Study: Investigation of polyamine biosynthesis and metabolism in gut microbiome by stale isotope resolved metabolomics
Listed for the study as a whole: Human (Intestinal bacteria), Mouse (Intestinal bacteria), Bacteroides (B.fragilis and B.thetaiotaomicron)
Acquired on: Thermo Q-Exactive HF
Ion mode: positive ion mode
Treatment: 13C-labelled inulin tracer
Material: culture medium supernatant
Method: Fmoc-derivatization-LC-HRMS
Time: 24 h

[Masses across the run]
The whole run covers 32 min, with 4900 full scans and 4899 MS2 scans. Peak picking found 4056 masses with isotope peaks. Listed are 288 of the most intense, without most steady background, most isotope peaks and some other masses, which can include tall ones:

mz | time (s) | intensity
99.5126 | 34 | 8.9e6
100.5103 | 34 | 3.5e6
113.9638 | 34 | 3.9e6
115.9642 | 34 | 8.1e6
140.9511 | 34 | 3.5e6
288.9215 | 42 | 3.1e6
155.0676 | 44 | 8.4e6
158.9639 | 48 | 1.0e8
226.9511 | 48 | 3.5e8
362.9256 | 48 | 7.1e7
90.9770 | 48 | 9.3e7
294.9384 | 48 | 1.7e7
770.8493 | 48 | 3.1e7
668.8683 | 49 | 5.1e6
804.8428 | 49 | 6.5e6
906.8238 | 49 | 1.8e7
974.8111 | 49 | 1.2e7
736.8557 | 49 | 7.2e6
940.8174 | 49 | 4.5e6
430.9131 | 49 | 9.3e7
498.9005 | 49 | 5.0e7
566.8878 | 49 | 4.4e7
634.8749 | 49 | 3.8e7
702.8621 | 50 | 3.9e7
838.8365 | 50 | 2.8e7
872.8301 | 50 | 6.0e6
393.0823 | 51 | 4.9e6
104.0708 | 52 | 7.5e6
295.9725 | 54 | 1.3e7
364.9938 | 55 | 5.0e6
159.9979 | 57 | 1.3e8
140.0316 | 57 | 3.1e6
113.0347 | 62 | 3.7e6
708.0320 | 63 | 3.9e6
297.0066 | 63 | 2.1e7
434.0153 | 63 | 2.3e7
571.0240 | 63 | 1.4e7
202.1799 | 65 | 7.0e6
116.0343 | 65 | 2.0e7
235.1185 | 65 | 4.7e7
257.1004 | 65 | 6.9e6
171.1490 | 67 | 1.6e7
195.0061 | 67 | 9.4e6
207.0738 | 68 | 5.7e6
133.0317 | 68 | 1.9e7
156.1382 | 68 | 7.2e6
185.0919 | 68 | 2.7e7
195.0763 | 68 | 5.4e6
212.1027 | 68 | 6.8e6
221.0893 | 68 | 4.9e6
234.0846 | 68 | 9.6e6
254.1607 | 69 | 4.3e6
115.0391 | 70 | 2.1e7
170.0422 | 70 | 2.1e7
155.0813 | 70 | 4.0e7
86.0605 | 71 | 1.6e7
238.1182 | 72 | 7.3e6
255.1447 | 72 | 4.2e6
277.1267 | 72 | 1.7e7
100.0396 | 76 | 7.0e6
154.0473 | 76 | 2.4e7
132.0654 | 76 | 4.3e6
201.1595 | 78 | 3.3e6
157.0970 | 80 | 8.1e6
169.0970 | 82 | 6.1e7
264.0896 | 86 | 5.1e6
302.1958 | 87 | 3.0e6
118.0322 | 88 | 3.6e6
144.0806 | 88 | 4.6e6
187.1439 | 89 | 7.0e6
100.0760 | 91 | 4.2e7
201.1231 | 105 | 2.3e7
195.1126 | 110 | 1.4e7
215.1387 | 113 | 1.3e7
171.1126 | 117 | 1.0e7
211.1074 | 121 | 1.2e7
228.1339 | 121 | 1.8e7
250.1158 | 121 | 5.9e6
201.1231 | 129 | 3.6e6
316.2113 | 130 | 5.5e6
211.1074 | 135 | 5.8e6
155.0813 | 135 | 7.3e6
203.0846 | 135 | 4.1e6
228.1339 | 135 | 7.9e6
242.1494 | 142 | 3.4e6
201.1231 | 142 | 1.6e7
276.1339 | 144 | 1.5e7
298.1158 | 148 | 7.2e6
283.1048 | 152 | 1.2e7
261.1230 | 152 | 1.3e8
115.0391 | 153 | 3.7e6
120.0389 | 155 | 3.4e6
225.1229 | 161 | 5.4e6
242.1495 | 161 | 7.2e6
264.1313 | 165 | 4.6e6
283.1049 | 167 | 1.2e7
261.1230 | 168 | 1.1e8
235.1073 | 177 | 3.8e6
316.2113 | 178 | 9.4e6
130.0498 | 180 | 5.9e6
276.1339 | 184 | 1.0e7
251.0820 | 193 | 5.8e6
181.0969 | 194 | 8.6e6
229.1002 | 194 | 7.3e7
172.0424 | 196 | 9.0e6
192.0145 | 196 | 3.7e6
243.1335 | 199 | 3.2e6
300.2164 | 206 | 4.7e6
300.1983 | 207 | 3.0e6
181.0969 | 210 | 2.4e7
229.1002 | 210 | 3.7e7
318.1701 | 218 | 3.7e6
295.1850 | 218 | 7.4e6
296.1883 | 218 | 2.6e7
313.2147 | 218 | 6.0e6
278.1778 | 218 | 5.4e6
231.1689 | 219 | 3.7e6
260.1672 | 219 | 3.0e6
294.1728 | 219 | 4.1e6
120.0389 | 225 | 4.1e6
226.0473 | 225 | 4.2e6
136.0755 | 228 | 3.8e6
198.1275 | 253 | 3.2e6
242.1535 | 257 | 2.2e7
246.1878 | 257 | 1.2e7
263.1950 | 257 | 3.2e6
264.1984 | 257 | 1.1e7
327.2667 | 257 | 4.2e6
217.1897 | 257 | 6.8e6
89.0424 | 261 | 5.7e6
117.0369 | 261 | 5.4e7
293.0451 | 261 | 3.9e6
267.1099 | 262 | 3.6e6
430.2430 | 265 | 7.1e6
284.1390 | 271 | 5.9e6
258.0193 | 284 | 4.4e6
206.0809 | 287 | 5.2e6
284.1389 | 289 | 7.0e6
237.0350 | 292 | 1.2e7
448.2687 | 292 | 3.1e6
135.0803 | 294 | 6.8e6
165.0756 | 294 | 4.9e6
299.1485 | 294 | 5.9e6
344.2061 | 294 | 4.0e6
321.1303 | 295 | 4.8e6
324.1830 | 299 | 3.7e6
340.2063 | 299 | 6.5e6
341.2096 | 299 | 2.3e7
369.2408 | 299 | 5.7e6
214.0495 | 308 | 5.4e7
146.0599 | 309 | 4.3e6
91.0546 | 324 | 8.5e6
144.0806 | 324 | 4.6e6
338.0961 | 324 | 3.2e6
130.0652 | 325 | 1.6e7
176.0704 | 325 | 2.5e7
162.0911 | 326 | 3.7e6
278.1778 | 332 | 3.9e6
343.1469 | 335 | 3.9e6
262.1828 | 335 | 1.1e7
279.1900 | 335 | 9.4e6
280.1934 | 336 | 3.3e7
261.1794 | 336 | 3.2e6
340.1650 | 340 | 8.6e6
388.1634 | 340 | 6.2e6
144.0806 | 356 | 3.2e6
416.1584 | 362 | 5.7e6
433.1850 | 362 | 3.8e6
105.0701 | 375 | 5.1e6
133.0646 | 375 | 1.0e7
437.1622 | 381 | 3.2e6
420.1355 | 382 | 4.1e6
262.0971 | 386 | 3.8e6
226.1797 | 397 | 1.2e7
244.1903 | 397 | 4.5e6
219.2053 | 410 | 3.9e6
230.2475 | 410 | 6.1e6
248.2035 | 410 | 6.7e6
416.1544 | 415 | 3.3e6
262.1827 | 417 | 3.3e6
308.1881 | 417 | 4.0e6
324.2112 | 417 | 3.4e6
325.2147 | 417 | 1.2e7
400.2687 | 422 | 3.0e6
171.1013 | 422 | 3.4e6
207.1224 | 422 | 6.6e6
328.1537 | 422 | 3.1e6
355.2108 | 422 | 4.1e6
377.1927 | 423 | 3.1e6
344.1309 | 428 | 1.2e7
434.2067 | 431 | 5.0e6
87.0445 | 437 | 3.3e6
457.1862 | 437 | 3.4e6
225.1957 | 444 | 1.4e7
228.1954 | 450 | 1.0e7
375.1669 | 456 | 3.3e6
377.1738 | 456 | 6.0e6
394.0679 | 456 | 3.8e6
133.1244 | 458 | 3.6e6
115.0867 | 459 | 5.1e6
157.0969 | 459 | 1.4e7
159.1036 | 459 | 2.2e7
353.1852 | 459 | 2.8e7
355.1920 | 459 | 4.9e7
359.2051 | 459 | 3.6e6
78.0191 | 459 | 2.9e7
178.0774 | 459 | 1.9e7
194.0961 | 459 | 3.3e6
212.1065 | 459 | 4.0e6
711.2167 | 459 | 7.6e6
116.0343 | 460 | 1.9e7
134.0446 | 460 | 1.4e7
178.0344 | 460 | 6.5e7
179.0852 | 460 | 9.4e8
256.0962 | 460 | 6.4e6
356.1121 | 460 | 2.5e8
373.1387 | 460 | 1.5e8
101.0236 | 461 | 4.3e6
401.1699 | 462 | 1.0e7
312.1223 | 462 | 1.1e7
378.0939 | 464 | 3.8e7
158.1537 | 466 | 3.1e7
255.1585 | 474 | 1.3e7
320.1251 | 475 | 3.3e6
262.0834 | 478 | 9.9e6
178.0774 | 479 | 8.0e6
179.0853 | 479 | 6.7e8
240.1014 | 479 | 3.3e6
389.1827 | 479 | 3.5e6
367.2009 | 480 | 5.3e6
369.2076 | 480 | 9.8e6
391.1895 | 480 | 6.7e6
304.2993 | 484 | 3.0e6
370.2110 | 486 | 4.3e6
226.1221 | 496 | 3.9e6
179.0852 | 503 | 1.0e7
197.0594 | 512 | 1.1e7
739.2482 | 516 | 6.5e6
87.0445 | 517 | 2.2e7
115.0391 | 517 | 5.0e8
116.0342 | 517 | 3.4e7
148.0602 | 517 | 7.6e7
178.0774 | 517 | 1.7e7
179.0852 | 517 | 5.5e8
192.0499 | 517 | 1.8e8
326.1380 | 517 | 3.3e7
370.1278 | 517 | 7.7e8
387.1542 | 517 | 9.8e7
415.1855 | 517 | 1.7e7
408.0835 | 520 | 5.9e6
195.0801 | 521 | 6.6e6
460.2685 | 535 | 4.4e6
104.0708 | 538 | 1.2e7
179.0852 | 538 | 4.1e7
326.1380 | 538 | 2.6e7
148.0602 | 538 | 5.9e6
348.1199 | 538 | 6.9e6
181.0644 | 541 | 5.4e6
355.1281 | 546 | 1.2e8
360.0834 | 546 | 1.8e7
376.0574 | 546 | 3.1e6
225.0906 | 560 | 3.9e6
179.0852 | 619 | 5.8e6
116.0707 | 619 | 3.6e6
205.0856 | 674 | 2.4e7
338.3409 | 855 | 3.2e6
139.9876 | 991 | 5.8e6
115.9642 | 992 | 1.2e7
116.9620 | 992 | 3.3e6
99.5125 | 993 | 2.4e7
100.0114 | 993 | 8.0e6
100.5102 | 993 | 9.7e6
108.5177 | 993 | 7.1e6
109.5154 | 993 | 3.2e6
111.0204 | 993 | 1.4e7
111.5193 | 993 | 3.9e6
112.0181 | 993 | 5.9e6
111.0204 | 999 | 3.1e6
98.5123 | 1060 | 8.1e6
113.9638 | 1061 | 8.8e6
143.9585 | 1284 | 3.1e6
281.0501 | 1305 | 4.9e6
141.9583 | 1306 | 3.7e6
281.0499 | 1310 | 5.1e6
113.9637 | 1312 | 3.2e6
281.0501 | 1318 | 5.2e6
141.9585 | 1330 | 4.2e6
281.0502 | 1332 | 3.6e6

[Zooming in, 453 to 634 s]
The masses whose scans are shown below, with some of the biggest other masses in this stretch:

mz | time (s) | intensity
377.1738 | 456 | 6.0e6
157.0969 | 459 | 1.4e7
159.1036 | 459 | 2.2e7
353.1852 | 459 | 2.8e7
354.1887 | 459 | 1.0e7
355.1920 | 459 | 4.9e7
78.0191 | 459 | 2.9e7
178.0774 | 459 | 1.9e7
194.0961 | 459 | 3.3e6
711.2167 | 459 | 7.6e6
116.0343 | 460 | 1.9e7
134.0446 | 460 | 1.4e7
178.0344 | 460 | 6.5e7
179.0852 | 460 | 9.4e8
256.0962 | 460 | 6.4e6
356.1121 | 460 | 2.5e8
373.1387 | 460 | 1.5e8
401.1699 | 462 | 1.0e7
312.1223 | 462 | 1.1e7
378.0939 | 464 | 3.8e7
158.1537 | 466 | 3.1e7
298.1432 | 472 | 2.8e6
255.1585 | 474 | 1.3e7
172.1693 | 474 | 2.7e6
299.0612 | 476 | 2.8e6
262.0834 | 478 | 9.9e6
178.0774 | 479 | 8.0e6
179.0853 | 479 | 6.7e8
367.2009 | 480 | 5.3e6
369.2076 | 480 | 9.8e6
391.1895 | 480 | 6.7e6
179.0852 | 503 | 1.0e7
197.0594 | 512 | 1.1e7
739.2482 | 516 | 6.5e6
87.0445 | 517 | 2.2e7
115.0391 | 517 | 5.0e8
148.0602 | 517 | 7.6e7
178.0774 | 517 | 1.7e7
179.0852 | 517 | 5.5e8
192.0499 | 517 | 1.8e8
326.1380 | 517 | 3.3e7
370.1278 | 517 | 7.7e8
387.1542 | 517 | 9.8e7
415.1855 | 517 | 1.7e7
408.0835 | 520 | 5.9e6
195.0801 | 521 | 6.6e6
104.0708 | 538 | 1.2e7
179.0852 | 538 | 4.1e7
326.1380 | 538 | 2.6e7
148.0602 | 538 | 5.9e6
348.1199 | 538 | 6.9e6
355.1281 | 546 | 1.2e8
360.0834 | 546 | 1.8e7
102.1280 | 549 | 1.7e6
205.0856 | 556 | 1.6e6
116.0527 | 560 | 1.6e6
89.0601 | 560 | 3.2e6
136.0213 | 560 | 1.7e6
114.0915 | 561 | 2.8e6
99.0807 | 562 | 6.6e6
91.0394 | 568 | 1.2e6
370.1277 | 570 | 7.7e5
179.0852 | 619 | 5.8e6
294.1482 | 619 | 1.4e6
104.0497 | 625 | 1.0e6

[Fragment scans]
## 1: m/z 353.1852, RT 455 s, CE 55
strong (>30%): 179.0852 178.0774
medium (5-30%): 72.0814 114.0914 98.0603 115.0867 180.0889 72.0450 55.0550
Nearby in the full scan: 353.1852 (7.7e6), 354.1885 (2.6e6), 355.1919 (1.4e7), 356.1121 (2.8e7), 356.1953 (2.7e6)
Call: C21H25N2O3+; most likely C21H24N2O3 as [M+H]+. No structure assigned. Estimated probability 0.97. Likely class: Fluorenes.
Annotated peaks:
  55.0550 C4H7+
  72.0450 C3H6NO+
  72.0814 C4H10N+
  98.0603 C5H8NO+
  114.0914 C6H12NO+
  115.0867 C5H11N2O+
  178.0774 C14H10+•
  179.0852 C14H11+
Ranked candidates for C21H24N2O3 [M+H]+:
  CC(=O)NCCCCNC(=O)OCC1c2ccccc2-c2ccccc21 (in silico) 0.22
  none of these 0.78

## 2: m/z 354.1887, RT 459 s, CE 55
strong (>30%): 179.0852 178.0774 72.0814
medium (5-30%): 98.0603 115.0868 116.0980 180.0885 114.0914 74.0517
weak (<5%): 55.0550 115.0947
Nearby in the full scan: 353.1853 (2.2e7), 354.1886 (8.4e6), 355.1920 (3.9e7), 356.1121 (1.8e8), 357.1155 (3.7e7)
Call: C21H25N2O3+; most likely C21H24N2O3 as [M+H]+. No structure assigned. Estimated probability 0.87. Likely class: Fluorenes. What was isolated is the M+1 isotope of that ion.

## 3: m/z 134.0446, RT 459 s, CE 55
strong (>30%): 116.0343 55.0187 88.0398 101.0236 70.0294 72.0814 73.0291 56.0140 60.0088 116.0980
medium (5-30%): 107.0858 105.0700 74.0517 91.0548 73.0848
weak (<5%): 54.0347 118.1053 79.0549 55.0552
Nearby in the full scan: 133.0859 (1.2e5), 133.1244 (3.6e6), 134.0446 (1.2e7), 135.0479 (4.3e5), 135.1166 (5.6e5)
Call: C4H8NO4+; most likely C4H7NO4 as [M+H]+. No structure assigned. Estimated probability 0.99.
Annotated peaks:
  55.0187 C3H3O+ loss of CH5NO3
  56.0140 C2H2NO+ loss of C2H6O3
  60.0088 CH2NO2+ loss of C3H6O2
  70.0294 C3H4NO+ loss of CH2O2 + H2O
  73.0291 C3H5O2+ loss of CH3NO2
  88.0398 C3H6NO2+ loss of CH2O2
  116.0343 C4H6NO3+ loss of H2O
Ranked candidates for C4H7NO4 [M+H]+:
  4-(hydroxyamino)-4-oxobutanoic acid, O=C(O)CCC(=O)NO 0.44
  N,4-dihydroxy-2-oxobutanamide, O=C(CCO)C(=O)NO 0.05
  N,4-dihydroxy-3-oxobutanamide, O=C(CO)CC(=O)NO 0.05
  N-hydroperoxy-4-oxobutanamide, O=CCCC(=O)NOO 0.05
  3-(hydroxyamino)-2-methyl-3-oxopropanoic acid, CC(C(=O)O)C(=O)NO 0.04
  none of these 0.37

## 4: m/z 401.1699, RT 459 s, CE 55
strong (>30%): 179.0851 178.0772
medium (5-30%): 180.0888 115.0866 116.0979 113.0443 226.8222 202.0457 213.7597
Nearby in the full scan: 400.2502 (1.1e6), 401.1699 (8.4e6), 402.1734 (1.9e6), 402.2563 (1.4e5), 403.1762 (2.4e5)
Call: Ion formula probably C21H25N2O6+. Estimated probability 0.61.
Annotated peaks:
  115.0866 C5H11N2O+
  178.0772 C14H10+•
  179.0851 C14H11+
Ranked candidates for C21H21NO6 [M+NH4]+:
  Fmoc-N-Me-Glu-OH, CN(C(=O)OCC1c2ccccc2-c2ccccc21)C(CCC(=O)O)C(=O)O 0.19
  COC(=O)CCC(NC(=O)OCC1c2ccccc2-c2ccccc21)C(=O)O 0.08
  CC(=O)OC(C)C(NC(=O)OCC1c2ccccc2-c2ccccc21)C(=O)O 0.04
  2-(9H-fluoren-9-ylmethoxycarbonylamino)hexanedioic acid, O=C(O)CCCC(NC(=O)OCC1c2ccccc2-c2ccccc21)C(=O)O 0.04
  COC(=O)CC(C(=O)O)N(C)C(=O)OCC1c2ccccc2-c2ccccc21 0.03
  none of these 0.62

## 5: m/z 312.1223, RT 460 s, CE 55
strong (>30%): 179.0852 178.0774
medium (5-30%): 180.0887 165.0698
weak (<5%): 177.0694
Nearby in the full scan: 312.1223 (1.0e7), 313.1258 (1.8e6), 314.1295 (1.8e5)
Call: Composition C18H18NO4+; not identified further. Estimated probability 0.98.
Annotated peaks:
  165.0698 C13H9+
  177.0694 C14H9+
  178.0774 C14H10+•
  179.0852 C14H11+

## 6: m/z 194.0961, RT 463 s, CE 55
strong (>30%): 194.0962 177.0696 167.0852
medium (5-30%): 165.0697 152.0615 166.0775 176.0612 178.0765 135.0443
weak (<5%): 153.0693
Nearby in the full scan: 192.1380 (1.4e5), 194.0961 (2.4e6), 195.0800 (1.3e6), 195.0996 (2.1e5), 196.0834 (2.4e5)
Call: Composition C14H12N+; not identified further. Estimated probability 1.00.
Annotated peaks:
  152.0615 C12H8+•
  153.0693 C12H9+ loss of C2H3N
  165.0697 C13H9+ loss of CH3N
  166.0775 C13H10+•
  167.0852 C13H11+ loss of HCN
  176.0612 C14H8+•
  177.0696 C14H9+ loss of NH3
  194.0962 precursor

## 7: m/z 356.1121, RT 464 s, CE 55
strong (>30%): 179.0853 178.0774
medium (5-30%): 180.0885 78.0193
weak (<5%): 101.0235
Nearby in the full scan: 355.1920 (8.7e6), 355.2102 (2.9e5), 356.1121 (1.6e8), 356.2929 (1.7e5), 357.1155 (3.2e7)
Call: Ion formula probably C19H18NO6+. Estimated probability 0.80. Likely class: Fluorenes.
Annotated peaks:
  78.0193 CH4NO3+
  101.0235 C4H5O3+
  178.0774 C14H10+•
  179.0853 C14H11+

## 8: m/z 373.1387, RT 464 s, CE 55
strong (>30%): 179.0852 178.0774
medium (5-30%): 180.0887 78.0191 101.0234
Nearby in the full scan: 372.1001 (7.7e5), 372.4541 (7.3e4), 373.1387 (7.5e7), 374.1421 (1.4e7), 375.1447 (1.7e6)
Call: Elutes with scan 7, and together they fit one molecule, C19H17NO6, as [M+H]+ there and [M+NH4]+ here. So this ion is probably C19H21N2O6+.
Annotated peaks:
  78.0191 CH4NO3+
  101.0234 C4H5O3+
  178.0774 C14H10+•
  179.0852 C14H11+
Ranked candidates for C19H17NO6 [M+NH4]+:
  O=C(O)CCC(=O)NOC(=O)OCC1c2ccccc2-c2ccccc21 0.17
  O=C(O)CCC(=O)ONC(=O)OCC1c2ccccc2-c2ccccc21 (in silico) 0.06
  O=C(O)CCC(=O)NOC(=O)OCc1cccc2c1Cc1ccccc1-2 0.03
  none of these 0.74

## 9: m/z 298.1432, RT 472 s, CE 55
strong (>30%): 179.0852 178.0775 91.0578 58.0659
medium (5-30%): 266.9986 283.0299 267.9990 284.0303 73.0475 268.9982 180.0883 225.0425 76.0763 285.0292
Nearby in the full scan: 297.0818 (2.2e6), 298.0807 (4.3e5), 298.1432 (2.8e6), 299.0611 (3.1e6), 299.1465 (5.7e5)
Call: C18H20NO3+; most likely C18H19NO3 as [M+H]+. No structure assigned. Estimated probability 0.97. Likely class: Fluorenes.
Annotated peaks:
  58.0659 C3H8N+
  76.0763 C3H10NO+
  178.0775 C14H10+•
  179.0852 C14H11+
Ranked candidates for C18H19NO3 [M+H]+:
  9H-fluoren-9-ylmethyl N-(1-hydroxypropan-2-yl)carbamate, CC(CO)NC(=O)OCC1c2ccccc2-c2ccccc21 0.19
  9H-fluoren-9-ylmethyl N-(3-hydroxypropyl)carbamate, O=C(NCCCO)OCC1c2ccccc2-c2ccccc21 0.04
  9H-fluoren-9-ylmethyl N-(2-hydroxyethyl)-N-methylcarbamate, CN(CCO)C(=O)OCC1c2ccccc2-c2ccccc21 0.03
  none of these 0.74

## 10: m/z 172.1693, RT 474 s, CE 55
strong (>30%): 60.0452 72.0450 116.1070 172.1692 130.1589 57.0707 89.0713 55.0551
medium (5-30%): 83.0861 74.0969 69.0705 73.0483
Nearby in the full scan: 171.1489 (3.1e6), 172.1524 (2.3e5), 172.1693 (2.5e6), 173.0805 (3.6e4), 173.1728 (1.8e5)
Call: C10H22NO+; most likely C10H21NO as [M+H]+. No structure assigned. Estimated probability 0.96. Likely class: Carboxylic acids and derivatives.
Annotated peaks:
  55.0551 C4H7+
  57.0707 C4H9+
  60.0452 C2H6NO+
  69.0705 C5H9+
  72.0450 C3H6NO+
  74.0969 C4H12N+ loss of C6H10O
  83.0861 C6H11+ loss of C4H11NO
  116.1070 C6H14NO+ loss of C4H8
  130.1589 C8H20N+ loss of C2H2O
  172.1692 precursor
Ranked candidates for C10H21NO [M+H]+:
  N,N-Dibutylacetamide, CCCCN(CCCC)C(C)=O 0.50
  none of these 0.50

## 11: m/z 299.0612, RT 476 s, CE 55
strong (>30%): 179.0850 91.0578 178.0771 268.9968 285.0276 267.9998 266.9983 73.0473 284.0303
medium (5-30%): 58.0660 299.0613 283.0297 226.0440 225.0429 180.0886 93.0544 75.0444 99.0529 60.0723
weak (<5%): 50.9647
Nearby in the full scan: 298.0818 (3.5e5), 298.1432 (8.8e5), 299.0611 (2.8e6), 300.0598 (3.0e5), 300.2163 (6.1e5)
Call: Low-mass fragments fit 93.0544 C3H9O3+, 75.0444 C3H7O2+. Tentative formulas, best first: C12H16N2O3PS+, score 0.12; C13H16ClN2O2S+, score 0.09. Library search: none.

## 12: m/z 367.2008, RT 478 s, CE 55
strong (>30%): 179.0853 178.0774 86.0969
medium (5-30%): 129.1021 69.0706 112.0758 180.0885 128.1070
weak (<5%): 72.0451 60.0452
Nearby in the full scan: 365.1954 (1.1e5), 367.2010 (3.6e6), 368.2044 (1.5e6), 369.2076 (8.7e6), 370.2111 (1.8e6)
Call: C22H27N2O3+; most likely C22H26N2O3 as [M+H]+. No structure assigned. Estimated probability 0.99. Likely class: Fluorenes.
Annotated peaks:
  60.0452 C2H6NO+
  69.0706 C5H9+
  72.0451 C3H6NO+
  86.0969 C5H12N+
  112.0758 C6H10NO+
  128.1070 C7H14NO+
  129.1021 C6H13N2O+
  178.0774 C14H10+•
  179.0853 C14H11+
Ranked candidates for C22H26N2O3 [M+H]+:
  CC(=O)NCCCCCNC(=O)OCC1c2ccccc2-c2ccccc21 (in silico) 0.22
  none of these 0.78

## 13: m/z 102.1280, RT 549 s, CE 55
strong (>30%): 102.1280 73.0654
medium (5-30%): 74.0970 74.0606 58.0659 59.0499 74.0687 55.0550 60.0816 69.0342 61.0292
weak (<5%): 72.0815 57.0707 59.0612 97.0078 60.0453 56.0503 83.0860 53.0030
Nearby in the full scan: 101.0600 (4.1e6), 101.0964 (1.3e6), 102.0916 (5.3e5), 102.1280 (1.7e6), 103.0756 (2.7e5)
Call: Ion formula probably C6H16N+.

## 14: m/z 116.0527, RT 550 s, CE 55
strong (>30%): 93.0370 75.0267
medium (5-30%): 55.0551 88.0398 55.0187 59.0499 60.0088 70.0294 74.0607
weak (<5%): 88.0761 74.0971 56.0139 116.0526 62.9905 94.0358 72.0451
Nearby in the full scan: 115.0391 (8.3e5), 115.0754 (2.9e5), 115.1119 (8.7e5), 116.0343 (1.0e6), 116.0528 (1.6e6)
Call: Ion formula probably C5H10NS+. Some main peaks are unassigned, so the spectrum may be mixed. The spectrum may be mixed.

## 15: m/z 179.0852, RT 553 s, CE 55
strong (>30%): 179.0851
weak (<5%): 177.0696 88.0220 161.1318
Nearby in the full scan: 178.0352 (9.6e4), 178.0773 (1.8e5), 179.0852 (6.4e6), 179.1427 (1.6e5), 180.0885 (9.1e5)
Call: Composition C14H11+; not identified further.

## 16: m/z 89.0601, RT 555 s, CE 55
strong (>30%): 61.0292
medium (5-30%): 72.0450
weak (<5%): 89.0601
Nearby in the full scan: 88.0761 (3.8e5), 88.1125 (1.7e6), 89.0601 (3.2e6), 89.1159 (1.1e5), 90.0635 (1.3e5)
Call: C4H9O2+; most likely C4H8O2 as [M+H]+. No structure assigned. Estimated probability 0.76.
Annotated peaks:
  61.0292 C2H5O2+ loss of C2H4
  89.0601 precursor
Ranked candidates for C4H8O2 [M+H]+:
  Ethyl acetate, CCOC(C)=O 0.41
  2-methoxy-3-methyloxirane, COC1OC1C 0.05
  2-methyloxetan-2-ol, CC1(O)CCO1 0.04
  none of these 0.50

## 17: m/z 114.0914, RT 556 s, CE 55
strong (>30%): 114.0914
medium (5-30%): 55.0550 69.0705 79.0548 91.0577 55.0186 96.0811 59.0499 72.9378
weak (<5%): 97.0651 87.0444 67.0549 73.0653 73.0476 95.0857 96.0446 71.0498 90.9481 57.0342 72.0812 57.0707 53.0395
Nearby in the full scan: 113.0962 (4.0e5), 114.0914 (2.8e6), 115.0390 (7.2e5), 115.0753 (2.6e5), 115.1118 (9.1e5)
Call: C6H12NO+; most likely C6H11NO as [M+H]+. No structure assigned. Estimated probability 0.84.
Annotated peaks:
  53.0395 C4H5+ loss of C2H7NO
  55.0186 C3H3O+ loss of C3H9N
  55.0550 C4H7+ loss of C2H5NO
  57.0342 C3H5O+ loss of C3H7N
  57.0707 C4H9+ loss of C2H3NO
  59.0499 C3H7O+ loss of C3H5N
  67.0549 C5H7+ loss of CH5NO
  69.0705 C5H9+ loss of CH3NO
  71.0498 C4H7O+ loss of C2H5N
  72.0812 C4H10N+ loss of C2H2O
  73.0653 C4H9O+ loss of C2H3N
  79.0548 C6H7+ loss of H2O + NH3
  96.0811 C6H10N+ loss of H2O
  97.0651 C6H9O+ loss of NH3
  114.0914 precursor
Ranked candidates for C6H11NO [M+H]+:
  Caprolactam, OC1=NCCCCC1 0.30
  none of these 0.70

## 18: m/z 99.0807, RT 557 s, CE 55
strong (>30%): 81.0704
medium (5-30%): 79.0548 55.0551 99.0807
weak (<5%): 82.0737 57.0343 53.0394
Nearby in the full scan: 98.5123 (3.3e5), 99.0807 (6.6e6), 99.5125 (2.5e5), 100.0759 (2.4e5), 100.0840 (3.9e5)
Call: C6H11O+; most likely C6H10O as [M+H]+. No structure assigned. Estimated probability 0.79.
Annotated peaks:
  55.0551 C4H7+ loss of C2H4O
  57.0343 C3H5O+ loss of C3H6
  81.0704 C6H9+ loss of H2O
  99.0807 precursor
Ranked candidates for C6H10O [M+H]+:
  Cyclohexanone, O=C1CCCCC1 0.25
  3-methylcyclopentanone, CC1CCC(=O)C1 0.08
  4-hexen-3-one, CC=CC(=O)CC 0.07
  none of these 0.60

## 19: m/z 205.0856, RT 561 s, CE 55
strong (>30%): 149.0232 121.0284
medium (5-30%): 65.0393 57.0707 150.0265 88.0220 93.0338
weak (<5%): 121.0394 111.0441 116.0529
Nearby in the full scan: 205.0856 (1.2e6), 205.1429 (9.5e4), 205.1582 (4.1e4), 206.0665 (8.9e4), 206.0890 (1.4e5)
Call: Likely Monobutyl phthalate, CCCCOC(=O)c1ccccc1C(=O)O or a close isomer (C12H14O4, [M+H-H2O]+). Estimated probability 0.87. Likely class: Benzene and substituted derivatives.
Annotated peaks:
  57.0707 C4H9+
  65.0393 C5H5+
  93.0338 C6H5O+
  121.0284 C7H5O2+ loss of C5H8O
  149.0232 C8H5O3+ loss of C4H8
Ranked candidates for C12H14O4 [M+H-H2O]+:
  Monobutyl phthalate, CCCCOC(=O)c1ccccc1C(=O)O 0.45
  none of these 0.55

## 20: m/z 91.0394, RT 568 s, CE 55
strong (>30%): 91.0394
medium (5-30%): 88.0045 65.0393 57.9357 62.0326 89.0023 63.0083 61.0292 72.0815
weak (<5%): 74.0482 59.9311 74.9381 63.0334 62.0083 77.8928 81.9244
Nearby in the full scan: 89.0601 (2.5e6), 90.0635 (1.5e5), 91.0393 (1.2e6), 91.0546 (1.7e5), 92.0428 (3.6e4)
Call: Precursor loses C2H4 to 63.0083, CH2O to 61.0292. No confident formula. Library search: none.

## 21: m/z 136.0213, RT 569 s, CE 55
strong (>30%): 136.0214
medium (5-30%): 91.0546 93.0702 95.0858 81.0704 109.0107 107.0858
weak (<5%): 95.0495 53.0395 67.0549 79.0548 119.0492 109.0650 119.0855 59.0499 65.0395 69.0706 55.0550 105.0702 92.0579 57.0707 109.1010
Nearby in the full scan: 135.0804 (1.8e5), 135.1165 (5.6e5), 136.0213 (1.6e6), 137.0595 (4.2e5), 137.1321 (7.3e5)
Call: Ion formula probably C7H6NS+.

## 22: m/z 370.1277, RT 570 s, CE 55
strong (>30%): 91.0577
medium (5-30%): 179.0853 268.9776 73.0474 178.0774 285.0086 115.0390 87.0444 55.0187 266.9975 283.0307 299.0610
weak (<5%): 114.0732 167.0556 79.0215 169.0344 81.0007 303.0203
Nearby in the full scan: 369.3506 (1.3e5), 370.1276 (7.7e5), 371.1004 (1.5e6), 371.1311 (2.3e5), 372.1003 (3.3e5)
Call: Low-mass fragments fit 115.0390 C5H7O3+, 87.0444 C4H7O2+. No confident formula. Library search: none.

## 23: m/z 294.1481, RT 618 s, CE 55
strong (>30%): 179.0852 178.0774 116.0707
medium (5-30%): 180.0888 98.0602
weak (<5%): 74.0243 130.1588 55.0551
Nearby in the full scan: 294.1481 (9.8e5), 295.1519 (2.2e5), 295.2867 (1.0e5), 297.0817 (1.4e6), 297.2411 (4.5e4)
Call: [M+H]+ of C19H19NO2; a weak lead is 9H-fluoren-9-ylmethyl pyrrolidine-2-carboxylate, O=C(OCC1c2ccccc2-c2ccccc21)C1CCCN1 or something close to it. Estimated probability 0.50.
Annotated peaks:
  74.0243 C2H4NO2+
  98.0602 C5H8NO+
  116.0707 C5H10NO2+
  178.0774 C14H10+•
  179.0852 C14H11+
Ranked candidates for C19H19NO2 [M+H]+:
  9H-fluoren-9-ylmethyl pyrrolidine-2-carboxylate, O=C(OCC1c2ccccc2-c2ccccc21)C1CCCN1 0.39
  none of these 0.61

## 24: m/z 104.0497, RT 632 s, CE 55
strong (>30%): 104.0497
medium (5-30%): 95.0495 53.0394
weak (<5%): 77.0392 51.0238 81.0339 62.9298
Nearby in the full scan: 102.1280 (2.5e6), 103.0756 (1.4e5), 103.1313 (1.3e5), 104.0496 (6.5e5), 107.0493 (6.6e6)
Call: Composition C7H6N+; not identified further.

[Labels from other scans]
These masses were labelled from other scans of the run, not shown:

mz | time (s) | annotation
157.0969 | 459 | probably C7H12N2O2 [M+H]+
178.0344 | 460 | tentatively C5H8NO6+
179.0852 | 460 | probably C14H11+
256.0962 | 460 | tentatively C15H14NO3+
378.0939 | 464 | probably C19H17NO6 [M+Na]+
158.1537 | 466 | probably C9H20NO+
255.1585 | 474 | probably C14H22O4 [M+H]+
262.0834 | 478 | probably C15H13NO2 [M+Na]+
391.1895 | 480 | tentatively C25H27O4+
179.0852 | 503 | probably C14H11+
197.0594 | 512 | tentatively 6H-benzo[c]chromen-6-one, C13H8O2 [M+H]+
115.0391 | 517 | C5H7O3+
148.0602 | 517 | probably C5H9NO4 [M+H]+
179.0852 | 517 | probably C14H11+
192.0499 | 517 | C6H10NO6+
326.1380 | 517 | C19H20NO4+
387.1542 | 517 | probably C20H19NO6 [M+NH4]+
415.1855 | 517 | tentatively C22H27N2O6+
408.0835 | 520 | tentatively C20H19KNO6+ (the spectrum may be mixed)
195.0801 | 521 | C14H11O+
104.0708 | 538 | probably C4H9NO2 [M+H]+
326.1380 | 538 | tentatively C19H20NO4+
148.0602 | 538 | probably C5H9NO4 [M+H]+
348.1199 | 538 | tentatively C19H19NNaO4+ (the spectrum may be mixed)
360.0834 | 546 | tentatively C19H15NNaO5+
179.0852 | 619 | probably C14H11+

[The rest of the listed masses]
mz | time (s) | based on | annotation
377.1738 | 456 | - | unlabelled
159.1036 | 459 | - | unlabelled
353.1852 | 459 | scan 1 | probably C21H24N2O3 [M+H]+
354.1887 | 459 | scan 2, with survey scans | probably an isotope peak of 353.1852
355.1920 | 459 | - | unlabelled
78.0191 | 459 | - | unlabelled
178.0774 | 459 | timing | probably an in-source fragment of the molecule that gives 373.1387 (C19H17NO6)
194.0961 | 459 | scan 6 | C14H12N+
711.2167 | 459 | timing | probably [2M+H]+ of the molecule that gives 373.1387 (C19H17NO6)
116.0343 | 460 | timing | probably [M+H-H2O]+ of the molecule that gives 134.0446 (C4H7NO4)
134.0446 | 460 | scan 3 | probably C4H7NO4 [M+H]+
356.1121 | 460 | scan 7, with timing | probably [M+H]+ of the molecule that gives 373.1387 (C19H17NO6)
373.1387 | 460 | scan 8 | probably C19H17NO6 [M+NH4]+
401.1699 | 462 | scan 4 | tentatively C21H25N2O6+
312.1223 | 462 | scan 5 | C18H18NO4+
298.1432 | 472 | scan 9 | probably C18H19NO3 [M+H]+
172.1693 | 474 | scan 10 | probably C10H21NO [M+H]+
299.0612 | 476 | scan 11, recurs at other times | unlabelled (perhaps background, or a peak's tail)
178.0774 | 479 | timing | probably an in-source fragment of the molecule that gives 367.2009 (C22H26N2O3)
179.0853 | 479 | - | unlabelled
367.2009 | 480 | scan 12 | probably C22H26N2O3 [M+H]+
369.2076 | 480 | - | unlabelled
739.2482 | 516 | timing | probably [2M+H]+ of the molecule that gives 387.1542 (C20H19NO6)
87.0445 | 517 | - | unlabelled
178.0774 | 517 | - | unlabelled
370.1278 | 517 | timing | probably [M+H]+ of the molecule that gives 387.1542 (C20H19NO6)
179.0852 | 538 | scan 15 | probably C14H11+
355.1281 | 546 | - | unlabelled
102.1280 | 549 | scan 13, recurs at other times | tentatively C6H16N+ (perhaps background, or a peak's tail)
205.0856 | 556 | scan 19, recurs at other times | likely Monobutyl phthalate or an isomer, C12H14O4 [M+H-H2O]+, usually a lab contaminant (perhaps background, or a peak's tail)
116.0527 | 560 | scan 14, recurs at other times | tentatively C5H10NS+ (the spectrum may be mixed) (perhaps background, or a peak's tail)
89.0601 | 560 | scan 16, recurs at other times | probably C4H8O2 [M+H]+ (perhaps background, or a peak's tail)
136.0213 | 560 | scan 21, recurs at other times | tentatively C7H6NS+ (perhaps background, or a peak's tail)
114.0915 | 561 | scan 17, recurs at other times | probably C6H11NO [M+H]+ (perhaps background, or a peak's tail)
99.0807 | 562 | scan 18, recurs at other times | probably C6H10O [M+H]+ (perhaps background, or a peak's tail)
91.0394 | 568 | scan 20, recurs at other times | unlabelled (perhaps background, or a peak's tail)
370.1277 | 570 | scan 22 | unlabelled
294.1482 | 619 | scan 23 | tentatively 9H-fluoren-9-ylmethyl pyrrolidine-2-carboxylate or an isomer, C19H19NO2 [M+H]+
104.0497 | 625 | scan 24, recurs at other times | probably C7H6N+ (perhaps background, or a peak's tail)

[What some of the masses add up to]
- At 460 s, 4 masses probably come from one molecule, C19H17NO6: 373.1387 [M+NH4]+, 356.1121 [M+H]+, 711.2167 [2M+H]+ and 178.0774 fragment.
- At 460 s, 2 masses probably come from one molecule, C4H7NO4: 134.0446 [M+H]+ and 116.0343 [M+H-H2O]+.
- At 480 s, 2 masses probably come from one molecule, C22H26N2O3: 367.2009 [M+H]+ and 178.0774 fragment.
- At 517 s, 3 masses probably come from one molecule, C20H19NO6: 387.1542 [M+NH4]+, 370.1278 [M+H]+ and 739.2482 [2M+H]+.